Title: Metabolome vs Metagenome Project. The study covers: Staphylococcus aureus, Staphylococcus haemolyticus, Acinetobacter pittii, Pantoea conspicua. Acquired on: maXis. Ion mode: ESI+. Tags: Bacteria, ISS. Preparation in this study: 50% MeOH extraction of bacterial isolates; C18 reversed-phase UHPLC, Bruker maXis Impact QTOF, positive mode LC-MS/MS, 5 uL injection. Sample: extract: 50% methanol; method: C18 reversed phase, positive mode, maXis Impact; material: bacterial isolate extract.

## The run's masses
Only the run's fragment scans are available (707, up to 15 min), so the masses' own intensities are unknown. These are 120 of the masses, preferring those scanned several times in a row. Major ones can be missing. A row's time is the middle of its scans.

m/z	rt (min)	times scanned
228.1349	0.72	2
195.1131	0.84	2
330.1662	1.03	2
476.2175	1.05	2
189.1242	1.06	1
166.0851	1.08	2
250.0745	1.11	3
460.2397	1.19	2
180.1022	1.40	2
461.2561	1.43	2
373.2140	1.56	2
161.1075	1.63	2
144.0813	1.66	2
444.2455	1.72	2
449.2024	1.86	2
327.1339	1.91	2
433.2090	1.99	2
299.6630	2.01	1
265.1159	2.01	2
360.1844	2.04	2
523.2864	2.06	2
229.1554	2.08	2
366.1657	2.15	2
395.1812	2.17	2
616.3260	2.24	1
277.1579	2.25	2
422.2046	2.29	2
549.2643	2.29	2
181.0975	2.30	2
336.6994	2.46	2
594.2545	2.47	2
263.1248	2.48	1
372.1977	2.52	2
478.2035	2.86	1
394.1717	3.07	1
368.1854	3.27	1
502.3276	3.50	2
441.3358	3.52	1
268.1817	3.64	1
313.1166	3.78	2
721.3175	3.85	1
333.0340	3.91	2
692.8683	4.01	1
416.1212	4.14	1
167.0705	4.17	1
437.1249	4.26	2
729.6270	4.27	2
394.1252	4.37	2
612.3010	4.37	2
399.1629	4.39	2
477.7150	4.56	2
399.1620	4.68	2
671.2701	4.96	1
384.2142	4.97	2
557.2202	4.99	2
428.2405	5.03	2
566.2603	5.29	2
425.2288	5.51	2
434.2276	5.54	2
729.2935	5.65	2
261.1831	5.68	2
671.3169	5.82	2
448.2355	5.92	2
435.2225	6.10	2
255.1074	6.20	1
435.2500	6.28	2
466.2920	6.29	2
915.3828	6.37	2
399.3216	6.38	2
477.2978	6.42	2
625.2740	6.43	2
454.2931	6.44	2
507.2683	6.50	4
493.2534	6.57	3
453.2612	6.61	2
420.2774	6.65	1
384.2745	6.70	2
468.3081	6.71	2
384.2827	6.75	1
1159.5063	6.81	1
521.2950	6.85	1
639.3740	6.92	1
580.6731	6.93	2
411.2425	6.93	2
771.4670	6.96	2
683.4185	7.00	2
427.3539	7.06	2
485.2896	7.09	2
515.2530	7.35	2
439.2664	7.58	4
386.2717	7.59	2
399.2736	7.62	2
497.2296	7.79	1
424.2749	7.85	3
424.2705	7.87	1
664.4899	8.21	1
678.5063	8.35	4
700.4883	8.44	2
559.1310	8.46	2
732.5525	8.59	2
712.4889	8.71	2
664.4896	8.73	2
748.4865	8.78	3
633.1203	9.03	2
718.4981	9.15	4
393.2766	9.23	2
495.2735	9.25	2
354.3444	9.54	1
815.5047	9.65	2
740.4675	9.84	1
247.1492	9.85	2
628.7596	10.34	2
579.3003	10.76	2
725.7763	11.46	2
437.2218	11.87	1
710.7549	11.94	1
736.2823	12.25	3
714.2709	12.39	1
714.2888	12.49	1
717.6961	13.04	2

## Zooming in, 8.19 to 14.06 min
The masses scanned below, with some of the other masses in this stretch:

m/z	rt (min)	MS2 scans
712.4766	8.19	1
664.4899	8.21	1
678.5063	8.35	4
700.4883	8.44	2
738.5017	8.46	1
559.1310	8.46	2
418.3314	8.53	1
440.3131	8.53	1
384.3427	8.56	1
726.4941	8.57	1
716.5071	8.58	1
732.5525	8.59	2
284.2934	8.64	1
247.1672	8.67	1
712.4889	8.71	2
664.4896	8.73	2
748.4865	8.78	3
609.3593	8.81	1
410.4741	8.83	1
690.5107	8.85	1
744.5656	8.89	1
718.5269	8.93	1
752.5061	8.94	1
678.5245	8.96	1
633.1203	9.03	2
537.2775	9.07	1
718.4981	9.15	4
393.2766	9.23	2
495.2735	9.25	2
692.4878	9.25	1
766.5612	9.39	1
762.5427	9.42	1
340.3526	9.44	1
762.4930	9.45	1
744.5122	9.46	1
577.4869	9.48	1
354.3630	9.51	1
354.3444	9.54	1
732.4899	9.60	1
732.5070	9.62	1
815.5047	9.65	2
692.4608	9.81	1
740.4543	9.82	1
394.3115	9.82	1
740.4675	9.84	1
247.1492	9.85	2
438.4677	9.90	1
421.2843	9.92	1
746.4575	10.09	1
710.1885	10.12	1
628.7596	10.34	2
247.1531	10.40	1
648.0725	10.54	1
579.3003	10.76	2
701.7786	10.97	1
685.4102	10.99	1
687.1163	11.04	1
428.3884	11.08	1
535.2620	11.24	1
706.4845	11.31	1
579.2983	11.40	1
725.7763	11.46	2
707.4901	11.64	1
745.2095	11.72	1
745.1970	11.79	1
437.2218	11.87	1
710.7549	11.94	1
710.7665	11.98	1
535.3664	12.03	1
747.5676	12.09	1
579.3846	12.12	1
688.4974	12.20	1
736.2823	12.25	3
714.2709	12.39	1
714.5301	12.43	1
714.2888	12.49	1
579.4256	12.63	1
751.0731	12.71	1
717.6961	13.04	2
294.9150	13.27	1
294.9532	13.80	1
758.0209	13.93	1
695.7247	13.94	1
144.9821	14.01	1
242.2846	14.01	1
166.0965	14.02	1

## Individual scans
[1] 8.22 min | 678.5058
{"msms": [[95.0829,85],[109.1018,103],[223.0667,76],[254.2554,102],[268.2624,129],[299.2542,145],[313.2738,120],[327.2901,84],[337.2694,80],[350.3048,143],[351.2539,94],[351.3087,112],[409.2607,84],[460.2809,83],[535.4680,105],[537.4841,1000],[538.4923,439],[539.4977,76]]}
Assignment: [M+H]+ of PE 31:0, C36H72NO8P (rule-based lipid annotation).
Annotated peaks:
537.4841 = C34H65O4+
351.2539 = C21H35O4+
350.3048 = C22H40NO2+
327.2901 = C20H39O3+
313.2738 = C19H37O3+
268.2624 = C17H34NO+
109.1018 = C8H13+

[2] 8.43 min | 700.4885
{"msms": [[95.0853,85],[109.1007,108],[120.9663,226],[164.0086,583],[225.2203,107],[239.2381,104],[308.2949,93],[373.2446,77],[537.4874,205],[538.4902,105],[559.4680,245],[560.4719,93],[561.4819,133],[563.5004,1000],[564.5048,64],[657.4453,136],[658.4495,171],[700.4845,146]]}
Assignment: Likely the lipid PE 31:0 (C36H72NO8P, [M+Na]+). A better scan would help confirm this. (p = 0.85).
Annotated peaks:
700.4845 = C36H72NNaO8P+ (precursor)
657.4453 = C34H67NaO8P+
563.5004 = C34H68NaO4+
561.4819 = C34H66NaO4+
559.4680 = C34H64NaO4+
308.2949 = C20H38NO+
239.2381 = C16H31O+
225.2203 = C15H29O+
164.0086 = C2H8NNaO4P+
109.1007 = C8H13+
95.0853 = C7H11+

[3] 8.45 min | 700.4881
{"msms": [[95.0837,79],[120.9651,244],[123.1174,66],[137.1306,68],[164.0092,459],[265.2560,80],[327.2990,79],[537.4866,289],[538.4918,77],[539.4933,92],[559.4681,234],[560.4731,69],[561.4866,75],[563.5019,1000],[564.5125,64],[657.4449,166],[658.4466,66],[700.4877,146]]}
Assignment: Likely the lipid PE 31:0 (C36H72NO8P, [M+Na]+). (p = 0.84).
Annotated peaks:
700.4877 = C36H72NNaO8P+ (precursor)
657.4449 = C34H67NaO8P+
564.5125 = C32H71NO4P+
563.5019 = C34H68NaO4+
561.4866 = C34H66NaO4+
559.4681 = C34H64NaO4+
123.1174 = C9H15+

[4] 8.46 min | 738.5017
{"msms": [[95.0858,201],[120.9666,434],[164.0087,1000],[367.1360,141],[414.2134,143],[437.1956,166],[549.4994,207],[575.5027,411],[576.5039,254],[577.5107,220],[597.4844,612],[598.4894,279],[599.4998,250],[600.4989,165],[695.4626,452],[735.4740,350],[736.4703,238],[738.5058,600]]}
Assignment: A weak lead: PE 34:2, C39H74NO8P, [M+Na]+. (p = 0.58).
Annotated peaks:
738.5058 = C39H74NNaO8P+ (precursor)
695.4626 = C37H69NaO8P+
599.4998 = C37H68NaO4+
597.4844 = C37H66NaO4+
164.0087 = C2H8NNaO4P+
95.0858 = C7H11+

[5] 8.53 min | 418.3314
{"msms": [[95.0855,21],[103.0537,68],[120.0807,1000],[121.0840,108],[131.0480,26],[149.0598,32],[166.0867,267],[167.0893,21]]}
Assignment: Neutral formula C26H43NO3 ([M+H]+); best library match Phe-C17:0, SMILES C(CCCCCCCCCCCCCC)CC(=O)NC(Cc1ccccc1)C(=O)O. Chain isomers are possible.
Annotated peaks:
166.0867 = C9H12NO2+
149.0598 = C9H9O2+
131.0480 = C9H7O+
120.0807 = C8H10N+
103.0537 = C8H7+
95.0855 = C7H11+

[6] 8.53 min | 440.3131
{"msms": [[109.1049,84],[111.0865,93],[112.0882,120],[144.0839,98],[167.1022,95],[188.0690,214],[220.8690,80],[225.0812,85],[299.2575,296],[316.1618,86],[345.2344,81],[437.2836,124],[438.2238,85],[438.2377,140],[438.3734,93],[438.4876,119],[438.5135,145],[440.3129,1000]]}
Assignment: Elutes with scan 5, and together they fit one molecule, C26H43NO3, as [M+H]+ there and [M+Na]+ here. That would make the ion C26H43NNaO3+.

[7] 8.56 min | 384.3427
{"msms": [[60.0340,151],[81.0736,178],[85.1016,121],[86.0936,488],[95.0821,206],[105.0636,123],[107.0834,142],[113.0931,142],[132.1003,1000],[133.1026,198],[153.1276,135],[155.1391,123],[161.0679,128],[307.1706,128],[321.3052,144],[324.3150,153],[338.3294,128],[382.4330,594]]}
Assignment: Fragments with one fitting formula: 153.1276 C10H17O+, 85.1016 C6H13+.

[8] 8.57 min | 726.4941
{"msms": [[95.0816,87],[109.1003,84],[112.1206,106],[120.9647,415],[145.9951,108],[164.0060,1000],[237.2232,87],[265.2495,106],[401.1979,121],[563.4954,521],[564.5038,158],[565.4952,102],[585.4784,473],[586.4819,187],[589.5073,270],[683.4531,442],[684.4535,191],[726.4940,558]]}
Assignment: Fragments with one fitting formula: 109.1003 C8H13+.

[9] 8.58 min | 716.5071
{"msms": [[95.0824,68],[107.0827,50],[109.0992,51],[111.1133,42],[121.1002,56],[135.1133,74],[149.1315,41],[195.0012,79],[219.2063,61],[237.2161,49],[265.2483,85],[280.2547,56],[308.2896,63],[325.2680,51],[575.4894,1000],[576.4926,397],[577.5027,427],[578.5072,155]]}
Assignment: Mass differences fit C2H8NO4P to 575.4894. Fragments with one fitting formula: 121.1002 C9H13+.

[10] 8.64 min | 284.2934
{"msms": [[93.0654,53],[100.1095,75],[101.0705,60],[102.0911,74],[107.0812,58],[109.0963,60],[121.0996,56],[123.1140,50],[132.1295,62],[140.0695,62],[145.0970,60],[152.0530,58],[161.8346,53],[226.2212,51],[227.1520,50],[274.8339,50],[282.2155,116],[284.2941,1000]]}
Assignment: Ion formula probably C18H38NO+. A better scan would help confirm this.

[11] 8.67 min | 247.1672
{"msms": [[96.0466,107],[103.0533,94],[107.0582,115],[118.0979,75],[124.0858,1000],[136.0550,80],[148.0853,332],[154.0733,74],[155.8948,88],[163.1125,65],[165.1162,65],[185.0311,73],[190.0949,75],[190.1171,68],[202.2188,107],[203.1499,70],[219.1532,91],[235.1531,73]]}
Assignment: Ion formula probably C12H19N6+. A better scan would help confirm this. (p = 0.85).
Annotated peaks:
124.0858 = C6H10N3+
103.0533 = C8H7+

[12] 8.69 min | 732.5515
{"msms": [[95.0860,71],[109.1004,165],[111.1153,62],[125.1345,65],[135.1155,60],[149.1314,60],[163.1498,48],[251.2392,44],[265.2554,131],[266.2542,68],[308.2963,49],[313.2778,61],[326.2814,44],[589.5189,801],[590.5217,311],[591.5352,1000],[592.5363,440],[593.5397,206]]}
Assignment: Fragments are those of a phosphatidylethanolamine. Mass fits PE 35:1, C40H78NO8P, as [M+H]+.
Annotated peaks:
591.5352 = C38H71O4+
589.5189 = C38H69O4+
308.2963 = C20H38NO+
149.1314 = C11H17+
109.1004 = C8H13+
95.0860 = C7H11+

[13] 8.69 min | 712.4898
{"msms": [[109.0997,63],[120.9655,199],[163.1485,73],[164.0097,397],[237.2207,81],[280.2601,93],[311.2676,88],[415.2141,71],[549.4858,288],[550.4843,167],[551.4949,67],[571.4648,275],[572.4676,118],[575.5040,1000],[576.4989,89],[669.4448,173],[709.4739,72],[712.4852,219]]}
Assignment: Ion C37H72NNaO8P+, likely [M+Na]+ of C37H72NO8P; structure open. (p = 0.89). Class: Glycerophospholipids.
Annotated peaks:
712.4852 = C37H72NNaO8P+ (precursor)
669.4448 = C35H67NaO8P+
280.2601 = C16H35NNaO+
237.2207 = C16H29O+
163.1485 = C12H19+

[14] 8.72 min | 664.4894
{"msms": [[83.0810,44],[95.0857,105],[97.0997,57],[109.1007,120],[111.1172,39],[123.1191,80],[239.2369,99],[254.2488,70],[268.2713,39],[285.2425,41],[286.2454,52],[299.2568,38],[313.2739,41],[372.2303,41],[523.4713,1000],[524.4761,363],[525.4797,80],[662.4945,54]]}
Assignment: phosphatidylethanolamine; PE 30:0; C35H70NO8P; [M+H]+.
Annotated peaks:
523.4713 = C33H63O4+
313.2739 = C19H37O3+
285.2425 = C17H33O3+
254.2488 = C16H32NO+
239.2369 = C16H31O+
109.1007 = C8H13+
95.0857 = C7H11+

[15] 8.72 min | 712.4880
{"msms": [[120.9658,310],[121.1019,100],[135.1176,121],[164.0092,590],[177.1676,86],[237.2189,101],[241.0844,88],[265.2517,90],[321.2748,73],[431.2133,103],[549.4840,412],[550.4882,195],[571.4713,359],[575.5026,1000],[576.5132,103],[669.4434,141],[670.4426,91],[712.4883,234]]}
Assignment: Ion C37H72NNaO8P+, likely [M+Na]+ of C37H72NO8P; structure open. (p = 0.90). Class: Glycerophospholipids.
Annotated peaks:
712.4883 = C37H72NNaO8P+ (precursor)
670.4426 = C34H66NNaO8P+
669.4434 = C35H67NaO8P+
576.5132 = C33H71NO4P+
321.2748 = C19H38NaO2+
265.2517 = C18H33O+
237.2189 = C14H30NaO+
135.1176 = C10H15+
121.1019 = C9H13+

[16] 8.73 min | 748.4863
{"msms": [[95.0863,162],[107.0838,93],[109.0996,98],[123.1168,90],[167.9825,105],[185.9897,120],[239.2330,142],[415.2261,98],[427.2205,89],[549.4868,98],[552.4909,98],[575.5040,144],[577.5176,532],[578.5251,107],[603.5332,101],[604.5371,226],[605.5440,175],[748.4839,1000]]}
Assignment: Fragments with one fitting formula: 123.1168 C9H15+, 95.0863 C7H11+.

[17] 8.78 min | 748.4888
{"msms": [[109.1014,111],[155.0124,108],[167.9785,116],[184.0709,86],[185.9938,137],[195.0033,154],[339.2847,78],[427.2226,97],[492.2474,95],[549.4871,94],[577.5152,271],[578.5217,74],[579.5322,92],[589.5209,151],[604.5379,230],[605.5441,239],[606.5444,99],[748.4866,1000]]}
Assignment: Fragments with one fitting formula: 109.1014 C8H13+.

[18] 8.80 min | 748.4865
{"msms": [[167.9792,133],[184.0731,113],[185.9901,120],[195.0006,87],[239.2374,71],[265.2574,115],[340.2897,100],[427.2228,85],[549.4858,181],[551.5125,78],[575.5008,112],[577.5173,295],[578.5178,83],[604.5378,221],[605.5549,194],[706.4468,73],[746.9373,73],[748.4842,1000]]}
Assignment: Unassigned.

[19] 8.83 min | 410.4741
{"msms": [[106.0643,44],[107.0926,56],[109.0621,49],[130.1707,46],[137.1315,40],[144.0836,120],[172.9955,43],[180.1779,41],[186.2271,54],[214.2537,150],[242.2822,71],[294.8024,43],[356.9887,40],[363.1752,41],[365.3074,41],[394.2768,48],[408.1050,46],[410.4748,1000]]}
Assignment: Fragments with one fitting formula: 137.1315 C10H17+, 106.0643 C7H8N+.

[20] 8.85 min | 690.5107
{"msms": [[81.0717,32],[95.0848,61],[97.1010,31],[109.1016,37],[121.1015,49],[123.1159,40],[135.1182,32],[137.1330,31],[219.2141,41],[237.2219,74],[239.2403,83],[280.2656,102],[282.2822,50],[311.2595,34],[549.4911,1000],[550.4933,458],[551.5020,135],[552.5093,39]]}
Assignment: Fragments are those of a phosphatidylethanolamine. Mass fits PE 32:1, C37H72NO8P, as [M+H]+.
Annotated peaks:
551.5020 = C35H67O4+
237.2219 = C16H29O+
123.1159 = C9H15+
121.1015 = C9H13+
95.0848 = C7H11+

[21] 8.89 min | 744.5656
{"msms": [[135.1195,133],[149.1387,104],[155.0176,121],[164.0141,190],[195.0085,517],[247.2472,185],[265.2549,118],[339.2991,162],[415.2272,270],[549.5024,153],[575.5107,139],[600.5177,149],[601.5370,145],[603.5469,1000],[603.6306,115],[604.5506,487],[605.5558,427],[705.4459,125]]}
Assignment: Mass differences fit C2H8NO4P to 603.5469. Fragments with one fitting formula: 149.1387 C5H17N4O+.

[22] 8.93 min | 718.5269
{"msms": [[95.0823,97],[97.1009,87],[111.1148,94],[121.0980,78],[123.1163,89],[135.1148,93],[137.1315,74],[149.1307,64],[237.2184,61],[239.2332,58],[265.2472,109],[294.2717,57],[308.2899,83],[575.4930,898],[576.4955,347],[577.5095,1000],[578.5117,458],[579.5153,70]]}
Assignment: Mass differences fit C2H8NO4P to 577.5095. Fragments with one fitting formula: 137.1315 C10H17+, 123.1163 C9H15+, 97.1009 C7H13+.

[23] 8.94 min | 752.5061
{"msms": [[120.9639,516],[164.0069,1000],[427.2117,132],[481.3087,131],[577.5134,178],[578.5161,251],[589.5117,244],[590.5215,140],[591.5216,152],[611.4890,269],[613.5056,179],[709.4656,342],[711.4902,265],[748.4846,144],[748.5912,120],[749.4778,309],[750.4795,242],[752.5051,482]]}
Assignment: Mass differences fit C2H8NO4P to 611.4890.

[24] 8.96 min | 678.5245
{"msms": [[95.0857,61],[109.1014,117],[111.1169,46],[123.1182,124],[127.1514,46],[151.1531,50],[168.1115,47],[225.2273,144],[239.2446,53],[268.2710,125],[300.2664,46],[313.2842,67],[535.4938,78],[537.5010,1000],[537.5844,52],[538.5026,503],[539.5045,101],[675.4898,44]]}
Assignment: Fragments with one fitting formula: 109.1014 C8H13+, 95.0857 C7H11+.

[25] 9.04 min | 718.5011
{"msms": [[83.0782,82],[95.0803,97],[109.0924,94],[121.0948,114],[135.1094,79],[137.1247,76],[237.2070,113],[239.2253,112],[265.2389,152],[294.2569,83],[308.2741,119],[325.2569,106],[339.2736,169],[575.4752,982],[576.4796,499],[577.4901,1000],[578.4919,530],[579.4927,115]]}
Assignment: Ion C38H73NO9P+, likely [M+H]+ of C38H72NO9P; structure open.

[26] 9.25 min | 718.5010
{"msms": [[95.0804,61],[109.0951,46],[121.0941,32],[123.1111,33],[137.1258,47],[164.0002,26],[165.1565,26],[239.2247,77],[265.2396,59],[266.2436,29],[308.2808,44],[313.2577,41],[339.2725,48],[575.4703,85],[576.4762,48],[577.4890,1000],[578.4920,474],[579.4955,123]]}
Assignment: Ion formula probably C38H73NO9P+.

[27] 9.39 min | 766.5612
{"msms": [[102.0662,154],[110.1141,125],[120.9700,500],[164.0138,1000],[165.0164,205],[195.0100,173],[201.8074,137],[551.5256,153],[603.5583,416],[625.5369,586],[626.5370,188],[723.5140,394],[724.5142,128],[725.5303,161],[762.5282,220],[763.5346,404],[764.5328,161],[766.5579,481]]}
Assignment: Mass differences fit C3H6 to 724.5142.

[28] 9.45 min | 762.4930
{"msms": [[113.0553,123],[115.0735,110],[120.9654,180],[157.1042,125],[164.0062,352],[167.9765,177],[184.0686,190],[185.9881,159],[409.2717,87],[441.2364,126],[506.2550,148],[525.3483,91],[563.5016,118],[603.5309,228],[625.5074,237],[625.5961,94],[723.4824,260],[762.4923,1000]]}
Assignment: No confident match or formula.

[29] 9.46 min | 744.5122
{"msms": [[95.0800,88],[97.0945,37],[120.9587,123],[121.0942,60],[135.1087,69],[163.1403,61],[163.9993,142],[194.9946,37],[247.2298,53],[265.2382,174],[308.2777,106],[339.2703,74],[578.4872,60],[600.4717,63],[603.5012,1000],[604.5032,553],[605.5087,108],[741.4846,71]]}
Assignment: Ion formula probably C40H75NO9P+. A better scan would help confirm this. (p = 0.59).
Annotated peaks:
604.5032 = C34H71NO5P+
603.5012 = C38H67O5+
600.4717 = C34H67NO5P+

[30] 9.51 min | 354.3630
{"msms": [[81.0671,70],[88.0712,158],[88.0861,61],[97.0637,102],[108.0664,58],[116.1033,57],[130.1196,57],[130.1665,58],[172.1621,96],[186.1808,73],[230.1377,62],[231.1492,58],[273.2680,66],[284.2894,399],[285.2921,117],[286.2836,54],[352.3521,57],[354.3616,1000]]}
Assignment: Fragments with one fitting formula: 88.0861 C3H10N3+.

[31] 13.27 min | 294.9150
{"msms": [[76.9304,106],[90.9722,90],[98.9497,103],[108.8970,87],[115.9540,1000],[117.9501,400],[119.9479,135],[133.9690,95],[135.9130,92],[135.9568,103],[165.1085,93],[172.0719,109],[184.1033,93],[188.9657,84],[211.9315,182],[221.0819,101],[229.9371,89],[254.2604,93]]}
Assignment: Reads as inorganic or metal-containing ion. (p = 0.65)

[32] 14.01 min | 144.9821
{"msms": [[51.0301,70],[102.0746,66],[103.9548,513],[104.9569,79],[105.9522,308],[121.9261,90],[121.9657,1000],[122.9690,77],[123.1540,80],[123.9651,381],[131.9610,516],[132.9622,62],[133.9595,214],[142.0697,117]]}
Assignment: Reads as inorganic or metal-containing ion. (p = 0.80)

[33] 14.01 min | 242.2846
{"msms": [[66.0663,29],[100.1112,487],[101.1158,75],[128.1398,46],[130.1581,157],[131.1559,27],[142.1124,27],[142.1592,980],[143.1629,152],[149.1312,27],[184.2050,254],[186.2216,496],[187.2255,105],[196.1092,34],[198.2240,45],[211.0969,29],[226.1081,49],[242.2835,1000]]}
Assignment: Tetrabutylammonium, CCCC[N+](CCCC)(CCCC)CCCC or a close isomer (C16H36N, [M]+). (p = 0.94). Class: Organonitrogen compounds.
Annotated peaks:
242.2835 = C16H36N+ (precursor)
186.2216 = C12H28N+
184.2050 = C12H26N+
142.1592 = C9H20N+
130.1581 = C8H20N+
100.1112 = C6H14N+
Chance of each structure for C16H36N [M]+:
Tetrabutylammonium, CCCC[N+](CCCC)(CCCC)CCCC, p=47%
other, p=53%

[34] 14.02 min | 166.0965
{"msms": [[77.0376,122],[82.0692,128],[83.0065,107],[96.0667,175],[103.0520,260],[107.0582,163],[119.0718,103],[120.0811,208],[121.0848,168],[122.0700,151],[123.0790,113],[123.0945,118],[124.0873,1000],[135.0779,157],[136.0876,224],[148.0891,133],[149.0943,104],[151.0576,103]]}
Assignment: Ion formula probably C8H12N3O+. The call may need more than this one scan.

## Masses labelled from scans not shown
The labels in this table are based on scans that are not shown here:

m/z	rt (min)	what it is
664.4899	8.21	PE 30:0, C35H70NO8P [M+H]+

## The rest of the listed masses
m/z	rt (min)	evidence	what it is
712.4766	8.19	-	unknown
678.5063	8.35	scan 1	PE 31:0, C36H72NO8P [M+H]+
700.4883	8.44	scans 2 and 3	likely PE 31:0, C36H72NO8P [M+Na]+
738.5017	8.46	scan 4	tentatively PE 34:2, C39H74NO8P [M+Na]+
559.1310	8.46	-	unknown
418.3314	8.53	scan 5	putatively Phe-C17:0 or an isomer, C26H43NO3 [M+H]+
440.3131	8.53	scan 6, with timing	probably [M+Na]+ of the molecule that gives 418.3314 (putatively Phe-C17:0 or an isomer)
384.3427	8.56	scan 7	unknown
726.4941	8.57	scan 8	unknown
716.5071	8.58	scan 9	unknown
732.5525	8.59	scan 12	PE 35:1, C40H78NO8P [M+H]+
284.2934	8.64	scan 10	tentatively C18H38NO+
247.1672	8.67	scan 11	tentatively C12H19N6+
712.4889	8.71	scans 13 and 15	probably C37H72NO8P [M+Na]+
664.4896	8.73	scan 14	PE 30:0, C35H70NO8P [M+H]+
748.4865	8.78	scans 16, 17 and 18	unknown
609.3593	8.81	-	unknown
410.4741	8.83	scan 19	unknown
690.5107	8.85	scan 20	PE 32:1, C37H72NO8P [M+H]+
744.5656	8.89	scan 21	unknown
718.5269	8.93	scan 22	unknown
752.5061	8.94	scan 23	unknown
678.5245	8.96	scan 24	unknown
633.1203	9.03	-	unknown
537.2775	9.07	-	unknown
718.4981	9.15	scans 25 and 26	probably C38H72NO9P [M+H]+
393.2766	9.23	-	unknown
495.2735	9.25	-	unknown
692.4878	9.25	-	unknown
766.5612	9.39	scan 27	unknown
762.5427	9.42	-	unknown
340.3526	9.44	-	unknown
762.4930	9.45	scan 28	unknown
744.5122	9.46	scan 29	tentatively C40H75NO9P+
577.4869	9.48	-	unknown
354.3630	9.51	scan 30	unknown
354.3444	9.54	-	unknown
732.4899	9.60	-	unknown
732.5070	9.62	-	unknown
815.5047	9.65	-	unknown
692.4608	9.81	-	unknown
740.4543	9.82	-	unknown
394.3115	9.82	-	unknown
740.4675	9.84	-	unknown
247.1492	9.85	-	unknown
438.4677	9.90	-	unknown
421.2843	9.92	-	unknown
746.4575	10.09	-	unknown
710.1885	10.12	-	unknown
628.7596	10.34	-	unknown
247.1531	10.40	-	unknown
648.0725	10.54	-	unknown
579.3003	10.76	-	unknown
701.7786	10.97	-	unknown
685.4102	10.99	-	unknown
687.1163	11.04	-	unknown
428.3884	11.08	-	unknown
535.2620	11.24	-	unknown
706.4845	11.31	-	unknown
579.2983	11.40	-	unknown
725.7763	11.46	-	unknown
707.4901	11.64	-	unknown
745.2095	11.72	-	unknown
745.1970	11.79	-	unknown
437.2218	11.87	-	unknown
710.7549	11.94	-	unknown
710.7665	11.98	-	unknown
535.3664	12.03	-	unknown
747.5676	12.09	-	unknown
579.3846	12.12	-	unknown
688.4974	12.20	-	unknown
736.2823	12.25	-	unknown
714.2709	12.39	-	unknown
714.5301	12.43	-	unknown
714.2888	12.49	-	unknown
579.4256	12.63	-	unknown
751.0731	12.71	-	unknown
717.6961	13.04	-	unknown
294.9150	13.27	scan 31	probably an inorganic or metal-containing ion
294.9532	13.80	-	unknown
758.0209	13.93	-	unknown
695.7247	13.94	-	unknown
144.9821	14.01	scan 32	probably an inorganic or metal-containing ion
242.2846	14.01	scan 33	Tetrabutylammonium or an isomer, C16H36N [M]+, usually a lab contaminant
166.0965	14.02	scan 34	tentatively C8H12N3O+

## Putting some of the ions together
- At 8.53 min, 2 masses probably come from one molecule, putatively Phe-C17:0 or an isomer (C26H43NO3): 418.3314 [M+H]+ and 440.3131 [M+Na]+.